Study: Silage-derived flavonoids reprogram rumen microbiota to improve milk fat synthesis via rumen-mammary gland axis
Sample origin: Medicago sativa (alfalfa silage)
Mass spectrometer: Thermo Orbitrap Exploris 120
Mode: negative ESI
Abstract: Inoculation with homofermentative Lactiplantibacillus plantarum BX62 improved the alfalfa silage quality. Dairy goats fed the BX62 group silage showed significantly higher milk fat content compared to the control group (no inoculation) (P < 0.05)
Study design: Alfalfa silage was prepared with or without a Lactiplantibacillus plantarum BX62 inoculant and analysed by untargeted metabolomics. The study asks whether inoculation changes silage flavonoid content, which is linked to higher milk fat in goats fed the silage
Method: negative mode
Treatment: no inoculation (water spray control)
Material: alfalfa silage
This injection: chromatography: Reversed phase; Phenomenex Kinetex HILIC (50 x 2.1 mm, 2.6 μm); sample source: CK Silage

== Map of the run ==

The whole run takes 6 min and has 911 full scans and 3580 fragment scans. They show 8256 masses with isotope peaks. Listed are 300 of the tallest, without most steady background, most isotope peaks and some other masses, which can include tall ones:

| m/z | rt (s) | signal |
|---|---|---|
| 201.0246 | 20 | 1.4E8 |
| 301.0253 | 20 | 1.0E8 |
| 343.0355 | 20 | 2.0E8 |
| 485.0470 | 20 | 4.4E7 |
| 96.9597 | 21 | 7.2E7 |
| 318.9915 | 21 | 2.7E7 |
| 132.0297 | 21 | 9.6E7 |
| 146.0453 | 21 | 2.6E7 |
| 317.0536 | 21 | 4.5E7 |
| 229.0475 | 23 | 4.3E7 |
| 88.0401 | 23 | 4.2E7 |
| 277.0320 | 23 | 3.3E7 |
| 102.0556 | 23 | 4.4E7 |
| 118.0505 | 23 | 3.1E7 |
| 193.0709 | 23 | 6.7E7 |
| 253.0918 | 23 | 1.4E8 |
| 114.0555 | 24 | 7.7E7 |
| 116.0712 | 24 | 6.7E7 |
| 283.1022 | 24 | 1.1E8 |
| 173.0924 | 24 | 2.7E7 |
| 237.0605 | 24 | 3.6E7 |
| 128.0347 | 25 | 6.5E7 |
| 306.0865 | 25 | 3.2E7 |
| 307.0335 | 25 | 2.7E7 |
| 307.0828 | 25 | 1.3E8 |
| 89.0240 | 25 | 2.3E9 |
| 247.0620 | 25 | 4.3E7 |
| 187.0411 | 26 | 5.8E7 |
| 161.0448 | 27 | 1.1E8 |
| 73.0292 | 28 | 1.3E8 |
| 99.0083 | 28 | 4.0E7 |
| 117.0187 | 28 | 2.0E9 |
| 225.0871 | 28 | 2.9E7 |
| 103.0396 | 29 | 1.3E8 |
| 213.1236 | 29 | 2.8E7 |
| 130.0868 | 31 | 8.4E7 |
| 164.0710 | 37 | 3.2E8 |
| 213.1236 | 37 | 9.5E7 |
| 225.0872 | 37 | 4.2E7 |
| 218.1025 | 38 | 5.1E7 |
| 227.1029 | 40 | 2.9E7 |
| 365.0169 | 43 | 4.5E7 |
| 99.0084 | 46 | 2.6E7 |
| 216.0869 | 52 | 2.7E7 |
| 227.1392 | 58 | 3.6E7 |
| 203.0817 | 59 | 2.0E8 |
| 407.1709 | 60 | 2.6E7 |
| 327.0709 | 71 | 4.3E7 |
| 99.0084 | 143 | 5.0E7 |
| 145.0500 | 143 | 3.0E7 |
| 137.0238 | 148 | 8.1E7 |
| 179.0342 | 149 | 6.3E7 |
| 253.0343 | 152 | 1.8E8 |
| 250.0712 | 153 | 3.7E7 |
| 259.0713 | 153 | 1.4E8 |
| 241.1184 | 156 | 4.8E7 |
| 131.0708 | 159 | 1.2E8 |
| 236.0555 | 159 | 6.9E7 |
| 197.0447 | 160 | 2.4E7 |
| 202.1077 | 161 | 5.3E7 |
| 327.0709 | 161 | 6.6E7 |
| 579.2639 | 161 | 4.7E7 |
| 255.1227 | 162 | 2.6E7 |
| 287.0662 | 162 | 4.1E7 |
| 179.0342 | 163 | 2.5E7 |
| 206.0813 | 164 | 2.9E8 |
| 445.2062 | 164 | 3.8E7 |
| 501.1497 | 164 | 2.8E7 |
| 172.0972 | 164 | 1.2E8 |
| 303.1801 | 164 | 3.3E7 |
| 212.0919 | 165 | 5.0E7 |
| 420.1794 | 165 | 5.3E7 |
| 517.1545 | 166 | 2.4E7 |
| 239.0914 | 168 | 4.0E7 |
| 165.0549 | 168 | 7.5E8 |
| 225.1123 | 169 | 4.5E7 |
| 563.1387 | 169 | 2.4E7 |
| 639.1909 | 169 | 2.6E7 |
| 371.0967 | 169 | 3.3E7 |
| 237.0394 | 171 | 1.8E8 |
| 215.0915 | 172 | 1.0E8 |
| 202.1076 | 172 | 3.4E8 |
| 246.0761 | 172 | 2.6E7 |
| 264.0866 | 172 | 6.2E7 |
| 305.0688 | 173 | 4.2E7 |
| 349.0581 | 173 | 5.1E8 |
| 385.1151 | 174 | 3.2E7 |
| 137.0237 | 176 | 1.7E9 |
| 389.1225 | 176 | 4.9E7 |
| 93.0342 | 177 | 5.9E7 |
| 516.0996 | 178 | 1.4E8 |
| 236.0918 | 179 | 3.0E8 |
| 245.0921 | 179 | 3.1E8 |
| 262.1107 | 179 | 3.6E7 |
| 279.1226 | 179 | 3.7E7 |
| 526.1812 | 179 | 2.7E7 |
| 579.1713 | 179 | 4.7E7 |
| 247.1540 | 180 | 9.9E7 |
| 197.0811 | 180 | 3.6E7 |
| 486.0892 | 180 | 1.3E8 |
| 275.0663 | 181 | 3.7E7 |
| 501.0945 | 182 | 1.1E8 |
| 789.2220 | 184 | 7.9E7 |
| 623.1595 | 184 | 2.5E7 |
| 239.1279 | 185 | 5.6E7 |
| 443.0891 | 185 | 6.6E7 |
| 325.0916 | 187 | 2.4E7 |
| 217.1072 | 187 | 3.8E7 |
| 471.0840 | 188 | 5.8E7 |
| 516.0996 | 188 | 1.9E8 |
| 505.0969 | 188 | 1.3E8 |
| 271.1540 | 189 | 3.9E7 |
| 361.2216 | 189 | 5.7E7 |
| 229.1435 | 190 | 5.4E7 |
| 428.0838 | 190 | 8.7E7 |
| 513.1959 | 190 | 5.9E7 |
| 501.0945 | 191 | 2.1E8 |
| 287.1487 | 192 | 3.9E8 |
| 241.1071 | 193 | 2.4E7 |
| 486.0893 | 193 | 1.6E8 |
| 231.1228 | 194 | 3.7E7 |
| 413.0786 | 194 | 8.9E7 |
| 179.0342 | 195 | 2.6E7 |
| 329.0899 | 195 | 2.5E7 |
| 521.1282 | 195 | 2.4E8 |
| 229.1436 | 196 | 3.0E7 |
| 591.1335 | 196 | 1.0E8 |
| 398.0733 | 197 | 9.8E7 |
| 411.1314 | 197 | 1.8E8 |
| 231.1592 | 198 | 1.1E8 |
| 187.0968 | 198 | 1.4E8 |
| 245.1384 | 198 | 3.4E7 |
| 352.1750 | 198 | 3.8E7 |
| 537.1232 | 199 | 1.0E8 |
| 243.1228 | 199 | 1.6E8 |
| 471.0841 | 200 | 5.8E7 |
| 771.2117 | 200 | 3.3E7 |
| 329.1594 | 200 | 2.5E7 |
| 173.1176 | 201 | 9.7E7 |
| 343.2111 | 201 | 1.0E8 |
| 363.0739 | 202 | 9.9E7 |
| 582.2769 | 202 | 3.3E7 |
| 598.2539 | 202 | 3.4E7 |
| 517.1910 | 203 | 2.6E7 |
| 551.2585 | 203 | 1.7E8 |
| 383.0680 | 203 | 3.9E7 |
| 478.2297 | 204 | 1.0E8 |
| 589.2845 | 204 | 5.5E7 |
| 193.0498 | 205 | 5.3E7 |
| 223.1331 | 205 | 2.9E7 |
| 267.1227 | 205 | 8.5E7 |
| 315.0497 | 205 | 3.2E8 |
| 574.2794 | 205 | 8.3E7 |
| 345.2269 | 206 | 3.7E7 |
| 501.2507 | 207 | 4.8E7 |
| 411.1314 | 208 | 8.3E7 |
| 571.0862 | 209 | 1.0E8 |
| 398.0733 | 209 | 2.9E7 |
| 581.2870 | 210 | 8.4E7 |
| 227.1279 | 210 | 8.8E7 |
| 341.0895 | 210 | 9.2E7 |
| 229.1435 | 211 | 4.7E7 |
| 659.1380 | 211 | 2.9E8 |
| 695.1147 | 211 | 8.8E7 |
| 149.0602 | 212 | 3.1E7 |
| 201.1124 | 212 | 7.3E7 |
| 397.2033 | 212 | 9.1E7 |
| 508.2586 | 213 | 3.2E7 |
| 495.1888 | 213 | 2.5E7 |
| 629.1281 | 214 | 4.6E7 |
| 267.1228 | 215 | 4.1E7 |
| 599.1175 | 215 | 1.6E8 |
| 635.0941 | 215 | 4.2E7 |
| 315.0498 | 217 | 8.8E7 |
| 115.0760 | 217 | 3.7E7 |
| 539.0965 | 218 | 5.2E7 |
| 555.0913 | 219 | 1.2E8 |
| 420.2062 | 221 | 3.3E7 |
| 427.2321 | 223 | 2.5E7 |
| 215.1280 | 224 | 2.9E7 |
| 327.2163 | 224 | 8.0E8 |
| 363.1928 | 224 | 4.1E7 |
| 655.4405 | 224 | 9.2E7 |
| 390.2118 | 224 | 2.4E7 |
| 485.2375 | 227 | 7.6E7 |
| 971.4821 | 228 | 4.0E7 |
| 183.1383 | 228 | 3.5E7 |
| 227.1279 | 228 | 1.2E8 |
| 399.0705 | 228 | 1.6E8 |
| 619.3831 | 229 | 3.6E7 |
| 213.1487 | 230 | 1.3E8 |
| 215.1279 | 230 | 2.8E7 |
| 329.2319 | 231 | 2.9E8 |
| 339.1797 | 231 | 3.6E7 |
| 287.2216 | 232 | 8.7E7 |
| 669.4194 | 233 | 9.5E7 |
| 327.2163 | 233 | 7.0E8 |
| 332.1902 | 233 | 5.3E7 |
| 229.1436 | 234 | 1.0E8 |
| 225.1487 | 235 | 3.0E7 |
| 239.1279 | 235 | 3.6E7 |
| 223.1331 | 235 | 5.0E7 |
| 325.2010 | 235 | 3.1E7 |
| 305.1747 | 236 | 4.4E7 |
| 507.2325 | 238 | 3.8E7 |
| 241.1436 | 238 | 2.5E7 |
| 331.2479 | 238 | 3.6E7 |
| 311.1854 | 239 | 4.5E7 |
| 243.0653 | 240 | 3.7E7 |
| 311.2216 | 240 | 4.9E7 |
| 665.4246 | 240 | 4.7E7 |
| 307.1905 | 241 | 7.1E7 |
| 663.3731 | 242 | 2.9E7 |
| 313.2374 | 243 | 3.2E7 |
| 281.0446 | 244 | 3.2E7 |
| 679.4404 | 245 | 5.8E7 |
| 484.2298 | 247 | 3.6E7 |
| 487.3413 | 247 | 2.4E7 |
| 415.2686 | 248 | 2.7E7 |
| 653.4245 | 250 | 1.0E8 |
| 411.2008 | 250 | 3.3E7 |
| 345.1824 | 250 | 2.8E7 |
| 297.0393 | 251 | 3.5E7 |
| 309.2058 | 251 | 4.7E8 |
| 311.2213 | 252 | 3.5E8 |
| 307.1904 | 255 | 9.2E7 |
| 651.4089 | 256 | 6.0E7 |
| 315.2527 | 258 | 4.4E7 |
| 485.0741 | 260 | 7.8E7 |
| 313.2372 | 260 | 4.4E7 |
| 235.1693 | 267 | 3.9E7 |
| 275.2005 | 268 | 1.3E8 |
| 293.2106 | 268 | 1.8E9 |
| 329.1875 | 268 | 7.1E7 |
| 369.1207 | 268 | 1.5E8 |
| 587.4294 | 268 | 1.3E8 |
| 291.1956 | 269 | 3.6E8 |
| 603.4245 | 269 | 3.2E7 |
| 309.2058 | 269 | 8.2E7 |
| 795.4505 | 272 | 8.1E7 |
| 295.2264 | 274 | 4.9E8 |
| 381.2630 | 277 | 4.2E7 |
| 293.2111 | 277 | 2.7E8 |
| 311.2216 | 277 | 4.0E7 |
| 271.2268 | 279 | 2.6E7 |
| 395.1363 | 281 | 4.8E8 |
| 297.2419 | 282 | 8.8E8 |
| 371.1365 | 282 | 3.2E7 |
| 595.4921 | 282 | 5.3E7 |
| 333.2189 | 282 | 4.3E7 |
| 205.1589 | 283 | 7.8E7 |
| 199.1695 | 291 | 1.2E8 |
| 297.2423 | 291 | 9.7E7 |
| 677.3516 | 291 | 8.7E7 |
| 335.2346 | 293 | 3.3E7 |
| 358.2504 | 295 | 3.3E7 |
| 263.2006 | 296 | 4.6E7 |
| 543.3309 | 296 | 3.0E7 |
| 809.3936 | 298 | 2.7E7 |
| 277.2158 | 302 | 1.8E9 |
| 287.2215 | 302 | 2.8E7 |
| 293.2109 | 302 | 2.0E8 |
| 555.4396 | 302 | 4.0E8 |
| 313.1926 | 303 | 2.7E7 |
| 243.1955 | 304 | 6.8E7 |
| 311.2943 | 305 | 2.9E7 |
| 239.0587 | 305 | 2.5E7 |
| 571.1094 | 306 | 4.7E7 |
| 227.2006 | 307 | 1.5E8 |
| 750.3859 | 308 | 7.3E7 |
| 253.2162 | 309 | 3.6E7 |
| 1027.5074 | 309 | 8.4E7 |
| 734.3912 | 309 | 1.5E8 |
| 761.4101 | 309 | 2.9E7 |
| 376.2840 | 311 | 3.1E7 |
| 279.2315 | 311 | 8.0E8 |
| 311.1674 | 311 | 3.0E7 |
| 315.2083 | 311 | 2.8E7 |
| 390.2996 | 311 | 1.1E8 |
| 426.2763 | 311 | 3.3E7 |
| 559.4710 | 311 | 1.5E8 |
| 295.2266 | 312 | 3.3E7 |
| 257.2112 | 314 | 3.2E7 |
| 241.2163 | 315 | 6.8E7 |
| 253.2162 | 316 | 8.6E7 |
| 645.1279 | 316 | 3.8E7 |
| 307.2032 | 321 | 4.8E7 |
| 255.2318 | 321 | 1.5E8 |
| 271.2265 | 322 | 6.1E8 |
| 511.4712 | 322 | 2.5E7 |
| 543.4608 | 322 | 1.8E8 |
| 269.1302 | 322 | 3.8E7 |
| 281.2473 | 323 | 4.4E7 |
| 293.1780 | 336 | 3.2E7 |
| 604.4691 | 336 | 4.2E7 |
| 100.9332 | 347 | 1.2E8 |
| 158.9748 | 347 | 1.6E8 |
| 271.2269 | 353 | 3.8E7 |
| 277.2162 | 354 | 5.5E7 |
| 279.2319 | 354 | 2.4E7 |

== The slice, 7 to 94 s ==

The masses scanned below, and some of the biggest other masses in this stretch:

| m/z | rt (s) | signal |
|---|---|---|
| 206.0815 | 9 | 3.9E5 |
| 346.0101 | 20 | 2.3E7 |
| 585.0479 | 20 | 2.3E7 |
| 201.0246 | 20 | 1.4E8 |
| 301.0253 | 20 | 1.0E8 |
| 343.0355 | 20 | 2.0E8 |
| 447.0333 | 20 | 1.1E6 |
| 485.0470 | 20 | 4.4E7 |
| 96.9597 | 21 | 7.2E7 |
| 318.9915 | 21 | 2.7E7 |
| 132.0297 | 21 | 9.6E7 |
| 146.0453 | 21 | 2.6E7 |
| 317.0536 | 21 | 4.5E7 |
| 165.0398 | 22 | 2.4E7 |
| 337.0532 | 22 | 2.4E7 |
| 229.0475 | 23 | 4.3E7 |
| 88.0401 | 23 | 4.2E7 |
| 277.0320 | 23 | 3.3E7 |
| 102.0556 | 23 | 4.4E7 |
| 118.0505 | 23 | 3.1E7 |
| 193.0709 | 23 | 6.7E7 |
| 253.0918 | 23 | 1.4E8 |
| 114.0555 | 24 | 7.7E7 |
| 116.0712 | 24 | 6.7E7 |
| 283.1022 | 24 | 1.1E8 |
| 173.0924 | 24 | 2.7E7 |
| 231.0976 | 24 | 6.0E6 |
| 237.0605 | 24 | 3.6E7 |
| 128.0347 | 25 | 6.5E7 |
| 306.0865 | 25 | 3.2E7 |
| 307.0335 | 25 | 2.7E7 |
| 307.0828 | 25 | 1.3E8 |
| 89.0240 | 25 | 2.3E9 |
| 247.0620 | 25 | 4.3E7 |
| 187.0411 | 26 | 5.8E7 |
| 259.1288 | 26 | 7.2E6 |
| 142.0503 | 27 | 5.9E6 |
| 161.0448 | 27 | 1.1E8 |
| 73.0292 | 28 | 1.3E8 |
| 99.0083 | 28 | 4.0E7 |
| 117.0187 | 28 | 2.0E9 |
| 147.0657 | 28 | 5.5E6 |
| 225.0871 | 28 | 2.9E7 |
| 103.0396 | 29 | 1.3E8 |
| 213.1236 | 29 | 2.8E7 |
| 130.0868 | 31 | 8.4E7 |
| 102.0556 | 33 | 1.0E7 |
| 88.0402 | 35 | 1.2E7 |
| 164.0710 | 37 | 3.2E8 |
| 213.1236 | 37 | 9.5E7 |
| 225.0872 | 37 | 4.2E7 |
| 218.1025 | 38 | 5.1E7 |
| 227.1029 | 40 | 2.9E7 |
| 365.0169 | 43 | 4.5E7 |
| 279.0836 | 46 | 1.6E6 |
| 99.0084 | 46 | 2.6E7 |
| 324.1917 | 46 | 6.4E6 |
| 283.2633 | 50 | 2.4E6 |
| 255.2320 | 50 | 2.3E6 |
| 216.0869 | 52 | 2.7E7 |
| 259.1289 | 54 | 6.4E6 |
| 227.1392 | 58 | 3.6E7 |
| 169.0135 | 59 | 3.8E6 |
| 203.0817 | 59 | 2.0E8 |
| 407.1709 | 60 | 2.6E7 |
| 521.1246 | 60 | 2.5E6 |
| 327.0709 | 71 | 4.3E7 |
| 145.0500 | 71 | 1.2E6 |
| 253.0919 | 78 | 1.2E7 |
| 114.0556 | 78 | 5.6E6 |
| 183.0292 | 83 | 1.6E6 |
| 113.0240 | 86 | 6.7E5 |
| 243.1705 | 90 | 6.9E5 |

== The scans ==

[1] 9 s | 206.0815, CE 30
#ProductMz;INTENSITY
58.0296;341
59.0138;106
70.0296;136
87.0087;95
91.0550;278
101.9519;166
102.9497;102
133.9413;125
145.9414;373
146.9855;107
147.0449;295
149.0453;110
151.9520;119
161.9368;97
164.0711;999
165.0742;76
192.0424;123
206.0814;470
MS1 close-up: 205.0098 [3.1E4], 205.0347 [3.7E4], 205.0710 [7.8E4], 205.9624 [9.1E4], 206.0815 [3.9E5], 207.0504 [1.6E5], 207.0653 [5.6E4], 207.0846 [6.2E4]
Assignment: Likely N-acetylphenylalanine, CC(=O)NC(Cc1ccccc1)C(=O)O or a close isomer (C11H13NO3, [M-H]-).
Candidates for C11H13NO3 [M-H]-, with the chance of each:
- N-acetylphenylalanine, CC(=O)NC(Cc1ccccc1)C(=O)O: 0.33
- none of these: 0.67
Peak formulas, by exact mass:
- m/z 58.0296 C2H4NO-
- m/z 59.0138 C2H3O2-
- m/z 70.0296 C3H4NO-
- m/z 87.0087 C3H3O3-
- m/z 91.0550 C7H7-
- m/z 147.0449 C9H7O2- loss of C2H5NO
- m/z 164.0711 C9H10NO2- loss of C2H2O
- m/z 206.0814 precursor

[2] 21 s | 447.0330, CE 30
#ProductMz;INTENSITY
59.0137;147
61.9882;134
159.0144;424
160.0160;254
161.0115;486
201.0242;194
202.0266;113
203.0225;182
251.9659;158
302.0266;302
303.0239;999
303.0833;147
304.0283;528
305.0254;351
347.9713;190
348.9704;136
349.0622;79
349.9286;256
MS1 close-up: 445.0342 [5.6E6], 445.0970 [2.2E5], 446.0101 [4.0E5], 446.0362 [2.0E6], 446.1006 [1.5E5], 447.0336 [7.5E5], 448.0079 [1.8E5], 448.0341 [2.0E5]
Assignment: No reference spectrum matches. No confident formula. By mass alone: 59.0137 C2H3O2-.

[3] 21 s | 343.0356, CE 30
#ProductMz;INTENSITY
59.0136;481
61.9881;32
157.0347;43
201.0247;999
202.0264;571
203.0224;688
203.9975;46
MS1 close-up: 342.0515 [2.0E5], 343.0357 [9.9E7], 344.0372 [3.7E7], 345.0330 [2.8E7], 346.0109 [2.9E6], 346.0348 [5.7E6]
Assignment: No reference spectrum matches. No confident formula. By mass alone: 59.0136 C2H3O2-.

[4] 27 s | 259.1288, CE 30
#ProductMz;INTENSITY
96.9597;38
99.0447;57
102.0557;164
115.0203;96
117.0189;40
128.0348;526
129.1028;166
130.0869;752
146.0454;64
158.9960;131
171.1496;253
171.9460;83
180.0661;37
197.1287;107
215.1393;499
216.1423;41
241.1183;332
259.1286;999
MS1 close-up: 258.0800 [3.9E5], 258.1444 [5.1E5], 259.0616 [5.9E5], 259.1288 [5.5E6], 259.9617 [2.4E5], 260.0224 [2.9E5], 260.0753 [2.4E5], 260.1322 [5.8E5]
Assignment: The ion is C11H19N2O5-.
Peak formulas, by exact mass:
- m/z 99.0447 C5H7O2-
- m/z 102.0557 C4H8NO2-
- m/z 117.0189 C4H5O4-
- m/z 128.0348 C5H6NO3-
- m/z 129.1028 C6H13N2O-
- m/z 130.0869 C6H12NO2-
- m/z 146.0454 C5H8NO4-
- m/z 171.1496 C9H19N2O- loss of C2O4
- m/z 180.0661 C9H10NO3-
- m/z 197.1287 C10H17N2O2- loss of CH2O3
- m/z 215.1393 C10H19N2O3- loss of CO2
- m/z 241.1183 C11H17N2O4- loss of H2O
- m/z 259.1286 precursor

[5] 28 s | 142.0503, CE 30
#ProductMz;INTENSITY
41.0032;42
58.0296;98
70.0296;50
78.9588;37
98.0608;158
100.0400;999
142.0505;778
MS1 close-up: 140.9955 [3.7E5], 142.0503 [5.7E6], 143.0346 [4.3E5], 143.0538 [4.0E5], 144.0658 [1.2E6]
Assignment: The ion is C6H8NO3-.
Peak formulas, by exact mass:
- m/z 41.0032 C2HO-
- m/z 58.0296 C2H4NO- loss of C4H4O2
- m/z 70.0296 C3H4NO- loss of C3H4O2
- m/z 98.0608 C5H8NO- loss of CO2
- m/z 100.0400 C4H6NO2- loss of C2H2O
- m/z 142.0505 precursor

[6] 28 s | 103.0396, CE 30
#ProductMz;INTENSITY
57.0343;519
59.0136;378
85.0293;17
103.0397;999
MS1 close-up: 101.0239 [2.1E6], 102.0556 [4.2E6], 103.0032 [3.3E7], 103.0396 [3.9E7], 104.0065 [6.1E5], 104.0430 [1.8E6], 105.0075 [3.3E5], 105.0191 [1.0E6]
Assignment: The ion is C4H7O3-.
Peak formulas, by exact mass:
- m/z 57.0343 C3H5O- loss of CH2O2
- m/z 59.0136 C2H3O2- loss of C2H4O
- m/z 103.0397 precursor

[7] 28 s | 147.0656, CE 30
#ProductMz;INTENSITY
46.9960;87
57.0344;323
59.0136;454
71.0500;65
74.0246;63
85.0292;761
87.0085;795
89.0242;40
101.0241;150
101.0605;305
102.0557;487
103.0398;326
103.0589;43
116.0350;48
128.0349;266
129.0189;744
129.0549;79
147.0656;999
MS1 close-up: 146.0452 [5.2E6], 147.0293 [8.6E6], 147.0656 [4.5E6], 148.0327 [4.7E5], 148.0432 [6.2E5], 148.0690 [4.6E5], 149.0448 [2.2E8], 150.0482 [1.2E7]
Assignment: The ion is C6H11O4-.
Peak formulas, by exact mass:
- m/z 57.0344 C3H5O- loss of C3H6O3
- m/z 59.0136 C2H3O2- loss of C4H8O2
- m/z 71.0500 C4H7O- loss of C2H4O3
- m/z 85.0292 C4H5O2- loss of C2H6O2
- m/z 87.0085 C3H3O3- loss of C3H8O
- m/z 89.0242 C3H5O3- loss of C3H6O
- m/z 101.0241 C4H5O3- loss of C2H6O
- m/z 101.0605 C5H9O2- loss of CH2O2
- m/z 103.0398 C4H7O3- loss of C2H4O
- m/z 129.0549 C6H9O3- loss of H2O
- m/z 147.0656 precursor

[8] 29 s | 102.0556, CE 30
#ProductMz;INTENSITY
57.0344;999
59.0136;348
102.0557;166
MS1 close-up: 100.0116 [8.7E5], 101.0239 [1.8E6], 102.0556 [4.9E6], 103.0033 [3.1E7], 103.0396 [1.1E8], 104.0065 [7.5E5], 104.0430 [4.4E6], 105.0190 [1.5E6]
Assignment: The ion is C4H8NO2-. Possibly formed in the source.
Peak formulas, by exact mass:
- m/z 57.0344 C3H5O- loss of CH3NO
- m/z 59.0136 C2H3O2- loss of C2H5N
- m/z 102.0557 precursor

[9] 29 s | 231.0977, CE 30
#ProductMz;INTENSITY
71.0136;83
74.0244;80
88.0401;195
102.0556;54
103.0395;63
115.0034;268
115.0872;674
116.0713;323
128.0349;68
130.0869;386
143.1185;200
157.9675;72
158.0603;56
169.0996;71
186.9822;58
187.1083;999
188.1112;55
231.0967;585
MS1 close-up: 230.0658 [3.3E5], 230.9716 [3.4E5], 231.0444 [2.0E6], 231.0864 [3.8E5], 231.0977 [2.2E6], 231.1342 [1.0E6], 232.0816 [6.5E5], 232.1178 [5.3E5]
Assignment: Tentatively H-val-asp-oh, CC(C)C(N)C(=O)NC(CC(=O)O)C(=O)O or a related isomer (C9H16N2O5, [M-H]-). The spectrum may be mixed.
Peak formulas, by exact mass:
- m/z 71.0136 C3H3O2-
- m/z 74.0244 C2H4NO2-
- m/z 88.0401 C3H6NO2-
- m/z 102.0556 C4H8NO2-
- m/z 103.0395 C4H7O3-
- m/z 115.0034 C4H3O4-
- m/z 115.0872 C5H11N2O-
- m/z 116.0713 C5H10NO2-
- m/z 128.0349 C5H6NO3-
- m/z 130.0869 C6H12NO2-
- m/z 143.1185 C7H15N2O- loss of C2O4
- m/z 187.1083 C8H15N2O3- loss of CO2
- m/z 231.0967 precursor

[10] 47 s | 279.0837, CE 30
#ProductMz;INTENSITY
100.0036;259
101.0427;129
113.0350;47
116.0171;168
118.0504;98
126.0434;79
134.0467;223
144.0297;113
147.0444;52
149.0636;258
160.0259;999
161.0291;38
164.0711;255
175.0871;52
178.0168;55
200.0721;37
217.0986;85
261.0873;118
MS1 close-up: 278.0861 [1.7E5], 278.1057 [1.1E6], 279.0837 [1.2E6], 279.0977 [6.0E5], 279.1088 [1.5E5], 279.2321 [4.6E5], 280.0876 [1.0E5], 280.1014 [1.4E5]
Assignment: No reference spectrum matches. Tentative formulas, best first: C10H19N2O3S2-, score 0.18. By mass alone: 144.0297 C5H6NO4-, 134.0467 C5H4N5-, 118.0504 C4H8NO3-, 100.0036 C3H2NO3-. The spectrum may be mixed.

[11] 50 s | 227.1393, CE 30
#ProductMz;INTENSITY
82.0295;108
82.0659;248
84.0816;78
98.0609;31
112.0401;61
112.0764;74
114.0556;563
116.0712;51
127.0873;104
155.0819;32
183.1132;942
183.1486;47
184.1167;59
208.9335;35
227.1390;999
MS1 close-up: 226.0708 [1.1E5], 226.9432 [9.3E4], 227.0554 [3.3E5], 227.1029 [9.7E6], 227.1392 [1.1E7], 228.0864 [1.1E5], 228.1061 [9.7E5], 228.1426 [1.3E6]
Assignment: Tentatively Leucylproline, CC(C)CC(N)C(=O)N1CCCC1C(=O)O or a related isomer (C11H20N2O3, [M-H]-).
Candidates for C11H20N2O3 [M-H]-, with the chance of each:
- Leucylproline, CC(C)CC(N)C(=O)N1CCCC1C(=O)O: 0.24
- H-Ile-Pro-OH, CCC(C)C(N)C(=O)N1CCCC1C(=O)O: 0.07
- none of these: 0.69
Peak formulas, by exact mass:
- m/z 82.0295 C4H4NO-
- m/z 82.0659 C5H8N-
- m/z 84.0816 C5H10N-
- m/z 112.0401 C5H6NO2-
- m/z 112.0764 C6H10NO-
- m/z 114.0556 C5H8NO2-
- m/z 116.0712 C5H10NO2-
- m/z 127.0873 C6H11N2O-
- m/z 183.1132 C9H15N2O2- loss of C2H4O
- m/z 183.1486 C10H19N2O- loss of CO2
- m/z 227.1390 precursor

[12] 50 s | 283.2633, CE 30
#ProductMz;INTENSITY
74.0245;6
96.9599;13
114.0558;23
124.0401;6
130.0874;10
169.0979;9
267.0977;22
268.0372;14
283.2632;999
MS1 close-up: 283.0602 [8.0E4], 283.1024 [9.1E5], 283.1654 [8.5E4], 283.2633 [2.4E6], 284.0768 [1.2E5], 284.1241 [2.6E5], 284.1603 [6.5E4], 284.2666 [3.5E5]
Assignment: The ion is C18H35O2-.

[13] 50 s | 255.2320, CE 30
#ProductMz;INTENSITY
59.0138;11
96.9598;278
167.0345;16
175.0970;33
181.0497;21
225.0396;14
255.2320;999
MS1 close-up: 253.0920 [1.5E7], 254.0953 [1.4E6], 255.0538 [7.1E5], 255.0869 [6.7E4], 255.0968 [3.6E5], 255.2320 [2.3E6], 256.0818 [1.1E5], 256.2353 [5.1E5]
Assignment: The ion is C16H31O2-.

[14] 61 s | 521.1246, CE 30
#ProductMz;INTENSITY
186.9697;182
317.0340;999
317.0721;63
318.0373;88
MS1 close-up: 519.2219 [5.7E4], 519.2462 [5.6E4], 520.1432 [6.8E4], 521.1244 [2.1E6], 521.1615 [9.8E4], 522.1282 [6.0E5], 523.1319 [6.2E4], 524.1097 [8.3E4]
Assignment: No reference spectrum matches. Tentative formulas, best first: C27H20F3N4O2S-, score 0.38.

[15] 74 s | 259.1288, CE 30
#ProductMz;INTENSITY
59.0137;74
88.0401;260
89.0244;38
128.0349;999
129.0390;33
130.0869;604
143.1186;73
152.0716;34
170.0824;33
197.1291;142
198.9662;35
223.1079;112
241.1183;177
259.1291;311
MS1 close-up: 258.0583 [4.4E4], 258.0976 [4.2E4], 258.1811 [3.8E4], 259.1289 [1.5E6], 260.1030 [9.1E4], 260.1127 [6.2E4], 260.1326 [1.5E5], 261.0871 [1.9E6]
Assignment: The ion is C11H19N2O5-. Likely class: Carboxylic acids and derivatives.
Peak formulas, by exact mass:
- m/z 59.0137 C2H3O2-
- m/z 88.0401 C3H6NO2-
- m/z 128.0349 C5H6NO3-
- m/z 130.0869 C6H12NO2-
- m/z 143.1186 C7H15N2O-
- m/z 197.1291 C10H17N2O2- loss of CH2O3
- m/z 223.1079 C11H15N2O3- loss of 2 H2O
- m/z 241.1183 C11H17N2O4- loss of H2O
- m/z 259.1291 precursor

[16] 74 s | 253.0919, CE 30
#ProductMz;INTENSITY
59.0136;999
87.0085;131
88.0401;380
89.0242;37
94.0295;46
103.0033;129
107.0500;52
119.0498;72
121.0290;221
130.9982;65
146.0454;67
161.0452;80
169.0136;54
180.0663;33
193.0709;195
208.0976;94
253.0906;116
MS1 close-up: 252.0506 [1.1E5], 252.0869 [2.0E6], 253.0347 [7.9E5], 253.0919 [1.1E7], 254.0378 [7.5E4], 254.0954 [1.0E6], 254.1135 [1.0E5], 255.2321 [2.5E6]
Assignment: The ion is C9H17O8-.
Candidates for C7H14O6 [M+CH3COO]-, with the chance of each:
- Methyl beta-galactoside, COC1OC(CO)C(O)C(O)C1O: 0.06
- Quebrachitol, COC1C(O)C(O)C(O)C(O)C1O: 0.05
- none of these: 0.89
Peak formulas, by exact mass:
- m/z 59.0136 C2H3O2-
- m/z 87.0085 C3H3O3-
- m/z 103.0033 C3H3O4-
- m/z 107.0500 C7H7O-
- m/z 119.0498 C8H7O-
- m/z 121.0290 C7H5O2-
- m/z 130.9982 C4H3O5-
- m/z 161.0452 C6H9O5- loss of C3H8O3
- m/z 169.0136 C7H5O5-
- m/z 193.0709 C7H13O6- loss of C2H4O2
- m/z 253.0906 precursor

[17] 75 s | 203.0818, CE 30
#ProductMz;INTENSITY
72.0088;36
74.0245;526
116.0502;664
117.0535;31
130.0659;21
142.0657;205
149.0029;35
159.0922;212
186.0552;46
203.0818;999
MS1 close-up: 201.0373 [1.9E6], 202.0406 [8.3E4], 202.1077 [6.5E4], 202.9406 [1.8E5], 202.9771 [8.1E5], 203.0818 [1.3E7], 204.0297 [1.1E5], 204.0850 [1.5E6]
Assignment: Tryptophan, C11H12N2O2, [M-H]-, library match (level 2). SMILES NC(Cc1c[nH]c2ccccc12)C(=O)O.
Peak formulas, by exact mass:
- m/z 72.0088 C2H2NO2-
- m/z 74.0245 C2H4NO2- glycinate
- m/z 116.0502 C8H6N- (piece *c1c[nH]c2ccccc12)
- m/z 142.0657 C10H8N- loss of CH3NO2
- m/z 159.0922 C10H11N2- loss of CO2
- m/z 186.0552 C11H8NO2- loss of NH3
- m/z 203.0818 precursor

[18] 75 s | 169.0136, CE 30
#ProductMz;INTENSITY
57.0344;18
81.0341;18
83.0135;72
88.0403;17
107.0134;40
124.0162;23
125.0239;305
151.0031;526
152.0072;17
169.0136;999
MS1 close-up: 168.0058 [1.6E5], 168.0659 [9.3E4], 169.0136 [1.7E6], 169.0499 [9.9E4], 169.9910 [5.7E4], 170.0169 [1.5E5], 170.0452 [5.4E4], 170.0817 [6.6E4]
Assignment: The ion is C7H5O5-. Likely class: Benzene and substituted derivatives.
Peak formulas, by exact mass:
- m/z 83.0135 C4H3O2- loss of C3H2O3
- m/z 125.0239 C6H5O3- loss of CO2
- m/z 169.0136 precursor

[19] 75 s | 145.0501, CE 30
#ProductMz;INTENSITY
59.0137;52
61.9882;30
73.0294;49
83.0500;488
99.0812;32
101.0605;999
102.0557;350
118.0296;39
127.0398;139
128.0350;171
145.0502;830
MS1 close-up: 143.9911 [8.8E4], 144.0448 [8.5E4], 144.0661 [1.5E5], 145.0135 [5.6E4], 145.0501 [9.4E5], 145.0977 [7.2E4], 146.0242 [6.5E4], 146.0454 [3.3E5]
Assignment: The ion is C6H9O4-.
Peak formulas, by exact mass:
- m/z 59.0137 C2H3O2- loss of C4H6O2
- m/z 73.0294 C3H5O2- loss of C3H4O2
- m/z 83.0500 C5H7O- loss of CH2O3
- m/z 101.0605 C5H9O2- loss of CO2
- m/z 127.0398 C6H7O3- loss of H2O
- m/z 145.0502 precursor

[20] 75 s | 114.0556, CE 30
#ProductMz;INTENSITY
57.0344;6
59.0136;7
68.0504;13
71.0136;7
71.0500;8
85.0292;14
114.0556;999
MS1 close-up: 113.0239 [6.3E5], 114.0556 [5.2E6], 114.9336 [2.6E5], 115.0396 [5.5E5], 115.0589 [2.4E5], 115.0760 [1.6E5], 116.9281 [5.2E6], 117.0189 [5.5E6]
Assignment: The ion is C5H8NO2-. Likely class: Carboxylic acids and derivatives.
Peak formulas, by exact mass:
- m/z 57.0344 C3H5O- loss of C2H3NO
- m/z 59.0136 C2H3O2- loss of C3H5N
- m/z 68.0504 C4H6N- loss of CH2O2
- m/z 71.0136 C3H3O2- loss of C2H5N
- m/z 71.0500 C4H7O- loss of HNCO
- m/z 85.0292 C4H5O2- loss of CH3N
- m/z 114.0556 precursor

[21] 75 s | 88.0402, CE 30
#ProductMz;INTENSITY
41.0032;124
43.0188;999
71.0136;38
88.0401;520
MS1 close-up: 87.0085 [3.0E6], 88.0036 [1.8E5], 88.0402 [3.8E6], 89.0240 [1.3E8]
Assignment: The ion is C3H6NO2-.
Peak formulas, by exact mass:
- m/z 41.0032 C2HO- loss of CH5NO
- m/z 43.0188 C2H3O- loss of CH3NO
- m/z 88.0401 precursor

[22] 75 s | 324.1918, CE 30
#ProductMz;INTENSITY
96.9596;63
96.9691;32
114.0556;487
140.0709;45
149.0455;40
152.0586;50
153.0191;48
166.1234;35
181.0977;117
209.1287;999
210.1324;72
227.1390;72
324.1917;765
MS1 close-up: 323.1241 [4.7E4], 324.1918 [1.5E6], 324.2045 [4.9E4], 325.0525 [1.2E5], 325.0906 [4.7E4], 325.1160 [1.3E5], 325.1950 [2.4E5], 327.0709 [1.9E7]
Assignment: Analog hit: Val-pro-pro | CC(C)C(N)C(=O)N1CCCC1C(=O)N1CCCC1C(=O)O | [M-H]- | delta +14.0157 | +CH2. Likely C16H27N3O4, observed as [M-H]-. Treat the relationship as a lead only.
Peak formulas, by exact mass:
- m/z 114.0556 C5H8NO2-
- m/z 140.0709 C7H10NO2-
- m/z 166.1234 C10H16NO-
- m/z 181.0977 C9H13N2O2-
- m/z 209.1287 C11H17N2O2-
- m/z 324.1917 precursor

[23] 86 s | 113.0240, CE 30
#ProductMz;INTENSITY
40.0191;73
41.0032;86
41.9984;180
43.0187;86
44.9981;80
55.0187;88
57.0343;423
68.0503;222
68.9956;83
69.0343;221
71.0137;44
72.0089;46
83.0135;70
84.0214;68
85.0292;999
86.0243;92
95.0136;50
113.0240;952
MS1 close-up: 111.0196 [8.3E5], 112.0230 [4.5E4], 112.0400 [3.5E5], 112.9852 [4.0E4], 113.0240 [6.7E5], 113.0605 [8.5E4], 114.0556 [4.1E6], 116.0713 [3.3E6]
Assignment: Ion C5H5O3-, likely [M-H]- of C5H6O3; structure open.
Candidates for C5H6O3 [M-H]-, with the chance of each:
- CC1=C(O)C(=O)CO1: 0.32
- 2-hydroxypent-2-enedial, O=CCC=C(O)C=O: 0.12
- 2-hydroxy-5-methylfuran-3-one, CC1=CC(=O)C(O)O1: 0.04
- none of these: 0.52
Peak formulas, by exact mass:
- m/z 41.0032 C2HO- loss of C3H4O2
- m/z 43.0187 C2H3O- loss of C3H2O2
- m/z 44.9981 CHO2- loss of C4H4O
- m/z 55.0187 C3H3O- loss of C2H2O2
- m/z 57.0343 C3H5O- loss of C2O2
- m/z 69.0343 C4H5O- loss of CO2
- m/z 71.0137 C3H3O2- loss of C2H2O
- m/z 83.0135 C4H3O2- loss of CH2O
- m/z 85.0292 C4H5O2- loss of CO
- m/z 95.0136 C5H3O2- loss of H2O
- m/z 113.0240 precursor

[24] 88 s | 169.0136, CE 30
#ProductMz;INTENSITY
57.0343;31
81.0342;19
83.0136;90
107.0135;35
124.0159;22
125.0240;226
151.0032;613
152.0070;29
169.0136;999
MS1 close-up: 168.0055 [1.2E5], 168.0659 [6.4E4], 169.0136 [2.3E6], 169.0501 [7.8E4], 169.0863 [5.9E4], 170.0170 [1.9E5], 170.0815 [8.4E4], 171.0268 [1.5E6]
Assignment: Ion C7H5O5-, likely [M-H]- of C7H6O5; structure open.
Candidates for C7H6O5 [M-H]-, with the chance of each:
- Phloroglucinol carboxylic acid, O=C(O)c1c(O)cc(O)cc1O: 0.47
- 7-oxabicyclo[4.2.0]octa-1(6),2,4-triene-4,5,8,8-tetrol, Oc1ccc2c(c1O)OC2(O)O: 0.12
- 2,3,6-trihydroxybenzoic acid, O=C(O)c1c(O)ccc(O)c1O: 0.09
- 1,3-benzodioxole-2,2,5-triol, Oc1ccc2c(c1)OC(O)(O)O2: 0.03
- none of these: 0.29
Peak formulas, by exact mass:
- m/z 83.0136 C4H3O2- loss of C3H2O3
- m/z 125.0240 C6H5O3- loss of CO2
- m/z 169.0136 precursor

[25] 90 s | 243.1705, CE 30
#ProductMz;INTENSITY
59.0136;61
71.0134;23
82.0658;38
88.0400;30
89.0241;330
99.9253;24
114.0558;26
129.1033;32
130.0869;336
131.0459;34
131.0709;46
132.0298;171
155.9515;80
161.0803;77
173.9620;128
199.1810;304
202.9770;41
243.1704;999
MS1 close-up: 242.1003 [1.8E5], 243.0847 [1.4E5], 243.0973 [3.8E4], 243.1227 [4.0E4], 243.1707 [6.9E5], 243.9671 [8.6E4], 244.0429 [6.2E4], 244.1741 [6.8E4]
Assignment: Ion C12H23N2O3-, likely [M-H]- of C12H24N2O3; structure open. Likely class: Carboxylic acids and derivatives.
Peak formulas, by exact mass:
- m/z 59.0136 C2H3O2-
- m/z 71.0134 C3H3O2-
- m/z 82.0658 C5H8N-
- m/z 88.0400 C3H6NO2-
- m/z 89.0241 C3H5O3-
- m/z 114.0558 C5H8NO2-
- m/z 129.1033 C6H13N2O-
- m/z 130.0869 C6H12NO2-
- m/z 131.0459 C4H7N2O3-
- m/z 131.0709 C6H11O3-
- m/z 199.1810 C11H23N2O- loss of CO2
- m/z 243.1704 precursor

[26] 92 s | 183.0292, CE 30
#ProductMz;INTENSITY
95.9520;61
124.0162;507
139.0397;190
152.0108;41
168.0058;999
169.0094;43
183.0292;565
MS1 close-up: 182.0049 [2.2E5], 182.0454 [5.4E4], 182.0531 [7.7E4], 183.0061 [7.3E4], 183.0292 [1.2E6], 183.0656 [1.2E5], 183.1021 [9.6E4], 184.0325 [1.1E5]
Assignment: The ion is C8H7O5-. Likely class: Benzene and substituted derivatives.
Peak formulas, by exact mass:
- m/z 124.0162 C6H4O3-•
- m/z 139.0397 C7H7O3- loss of CO2
- m/z 168.0058 C7H4O5-•
- m/z 183.0292 precursor

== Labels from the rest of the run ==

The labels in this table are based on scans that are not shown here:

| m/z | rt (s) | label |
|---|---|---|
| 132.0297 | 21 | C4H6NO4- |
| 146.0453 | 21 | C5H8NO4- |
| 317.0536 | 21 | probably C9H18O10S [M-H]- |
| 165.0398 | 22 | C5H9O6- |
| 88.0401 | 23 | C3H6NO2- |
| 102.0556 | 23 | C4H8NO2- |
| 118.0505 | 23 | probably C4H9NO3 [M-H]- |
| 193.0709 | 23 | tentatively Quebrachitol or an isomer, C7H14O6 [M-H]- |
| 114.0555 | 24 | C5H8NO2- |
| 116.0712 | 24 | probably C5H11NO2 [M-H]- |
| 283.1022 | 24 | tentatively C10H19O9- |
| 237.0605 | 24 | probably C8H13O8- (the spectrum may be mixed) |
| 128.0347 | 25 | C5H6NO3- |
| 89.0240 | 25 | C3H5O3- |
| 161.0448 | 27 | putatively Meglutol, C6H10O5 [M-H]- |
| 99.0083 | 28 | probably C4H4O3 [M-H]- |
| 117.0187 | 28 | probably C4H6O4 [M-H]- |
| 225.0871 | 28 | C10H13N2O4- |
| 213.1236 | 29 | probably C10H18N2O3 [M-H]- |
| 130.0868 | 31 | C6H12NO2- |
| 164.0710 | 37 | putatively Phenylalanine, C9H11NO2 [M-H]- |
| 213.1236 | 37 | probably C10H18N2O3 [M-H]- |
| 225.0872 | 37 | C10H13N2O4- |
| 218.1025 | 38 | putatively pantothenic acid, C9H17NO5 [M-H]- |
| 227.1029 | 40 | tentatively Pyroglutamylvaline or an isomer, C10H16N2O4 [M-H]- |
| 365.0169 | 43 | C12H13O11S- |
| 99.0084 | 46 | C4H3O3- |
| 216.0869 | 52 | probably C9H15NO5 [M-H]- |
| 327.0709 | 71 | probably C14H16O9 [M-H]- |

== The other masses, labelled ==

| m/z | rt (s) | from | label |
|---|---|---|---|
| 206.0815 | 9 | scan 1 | likely N-acetylphenylalanine or an isomer, C11H13NO3 [M-H]- |
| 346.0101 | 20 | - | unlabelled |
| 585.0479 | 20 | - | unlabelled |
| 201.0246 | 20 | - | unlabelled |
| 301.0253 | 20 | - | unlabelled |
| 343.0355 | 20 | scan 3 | unlabelled |
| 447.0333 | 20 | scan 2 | unlabelled |
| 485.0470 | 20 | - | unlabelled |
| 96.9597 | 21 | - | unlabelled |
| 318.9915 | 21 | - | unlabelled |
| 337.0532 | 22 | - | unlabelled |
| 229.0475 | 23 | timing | probably [M+Cl]- of the molecule that gives 193.0709 (tentatively Quebrachitol or an isomer) |
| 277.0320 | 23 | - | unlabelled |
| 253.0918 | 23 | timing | probably [M+CH3COO]- of the molecule that gives 193.0709 (tentatively Quebrachitol or an isomer) |
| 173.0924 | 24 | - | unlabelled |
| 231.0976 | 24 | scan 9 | tentatively H-val-asp-oh or an isomer, C9H16N2O5 [M-H]- (the spectrum may be mixed) |
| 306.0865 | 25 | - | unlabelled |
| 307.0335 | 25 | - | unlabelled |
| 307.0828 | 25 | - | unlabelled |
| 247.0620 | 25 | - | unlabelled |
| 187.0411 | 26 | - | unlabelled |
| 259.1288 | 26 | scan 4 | C11H19N2O5- |
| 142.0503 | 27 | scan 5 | C6H8NO3- |
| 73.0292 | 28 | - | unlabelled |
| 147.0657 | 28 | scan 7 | C6H11O4- |
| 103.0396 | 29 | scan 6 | C4H7O3- |
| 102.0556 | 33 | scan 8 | C4H8NO2- |
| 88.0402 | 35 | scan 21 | C3H6NO2- |
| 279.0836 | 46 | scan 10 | unlabelled |
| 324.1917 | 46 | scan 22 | probably C16H27N3O4 [M-H]- |
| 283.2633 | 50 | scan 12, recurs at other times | probably C18H35O2- (perhaps background, or a peak's tail) |
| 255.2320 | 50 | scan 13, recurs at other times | probably C16H31O2- (perhaps background, or a peak's tail) |
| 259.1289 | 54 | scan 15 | C11H19N2O5- |
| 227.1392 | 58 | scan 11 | tentatively Leucylproline or an isomer, C11H20N2O3 [M-H]- |
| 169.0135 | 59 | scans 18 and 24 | probably C7H6O5 [M-H]- |
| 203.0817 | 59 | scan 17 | putatively Tryptophan, C11H12N2O2 [M-H]- |
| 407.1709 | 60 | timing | probably [2M-H]- of the molecule that gives 203.0817 (putatively Tryptophan) |
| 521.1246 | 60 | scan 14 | unlabelled |
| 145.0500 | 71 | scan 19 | C6H9O4- |
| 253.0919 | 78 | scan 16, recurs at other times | C9H17O8- (perhaps background, or a peak's tail) |
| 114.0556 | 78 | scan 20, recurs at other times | C5H8NO2- (perhaps background, or a peak's tail) |
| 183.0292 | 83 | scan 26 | C8H7O5- |
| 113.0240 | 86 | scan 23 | probably C5H6O3 [M-H]- |
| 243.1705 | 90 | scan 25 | probably C12H24N2O3 [M-H]- |

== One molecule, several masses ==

- At 23 s, 3 masses probably come from one molecule, tentatively Quebrachitol or an isomer (C7H14O6): 193.0709 [M-H]-, 253.0918 [M+CH3COO]- and 229.0475 [M+Cl]-.
- At 59 s, 2 masses probably come from one molecule, putatively Tryptophan (C11H12N2O2): 203.0817 [M-H]- and 407.1709 [2M-H]-.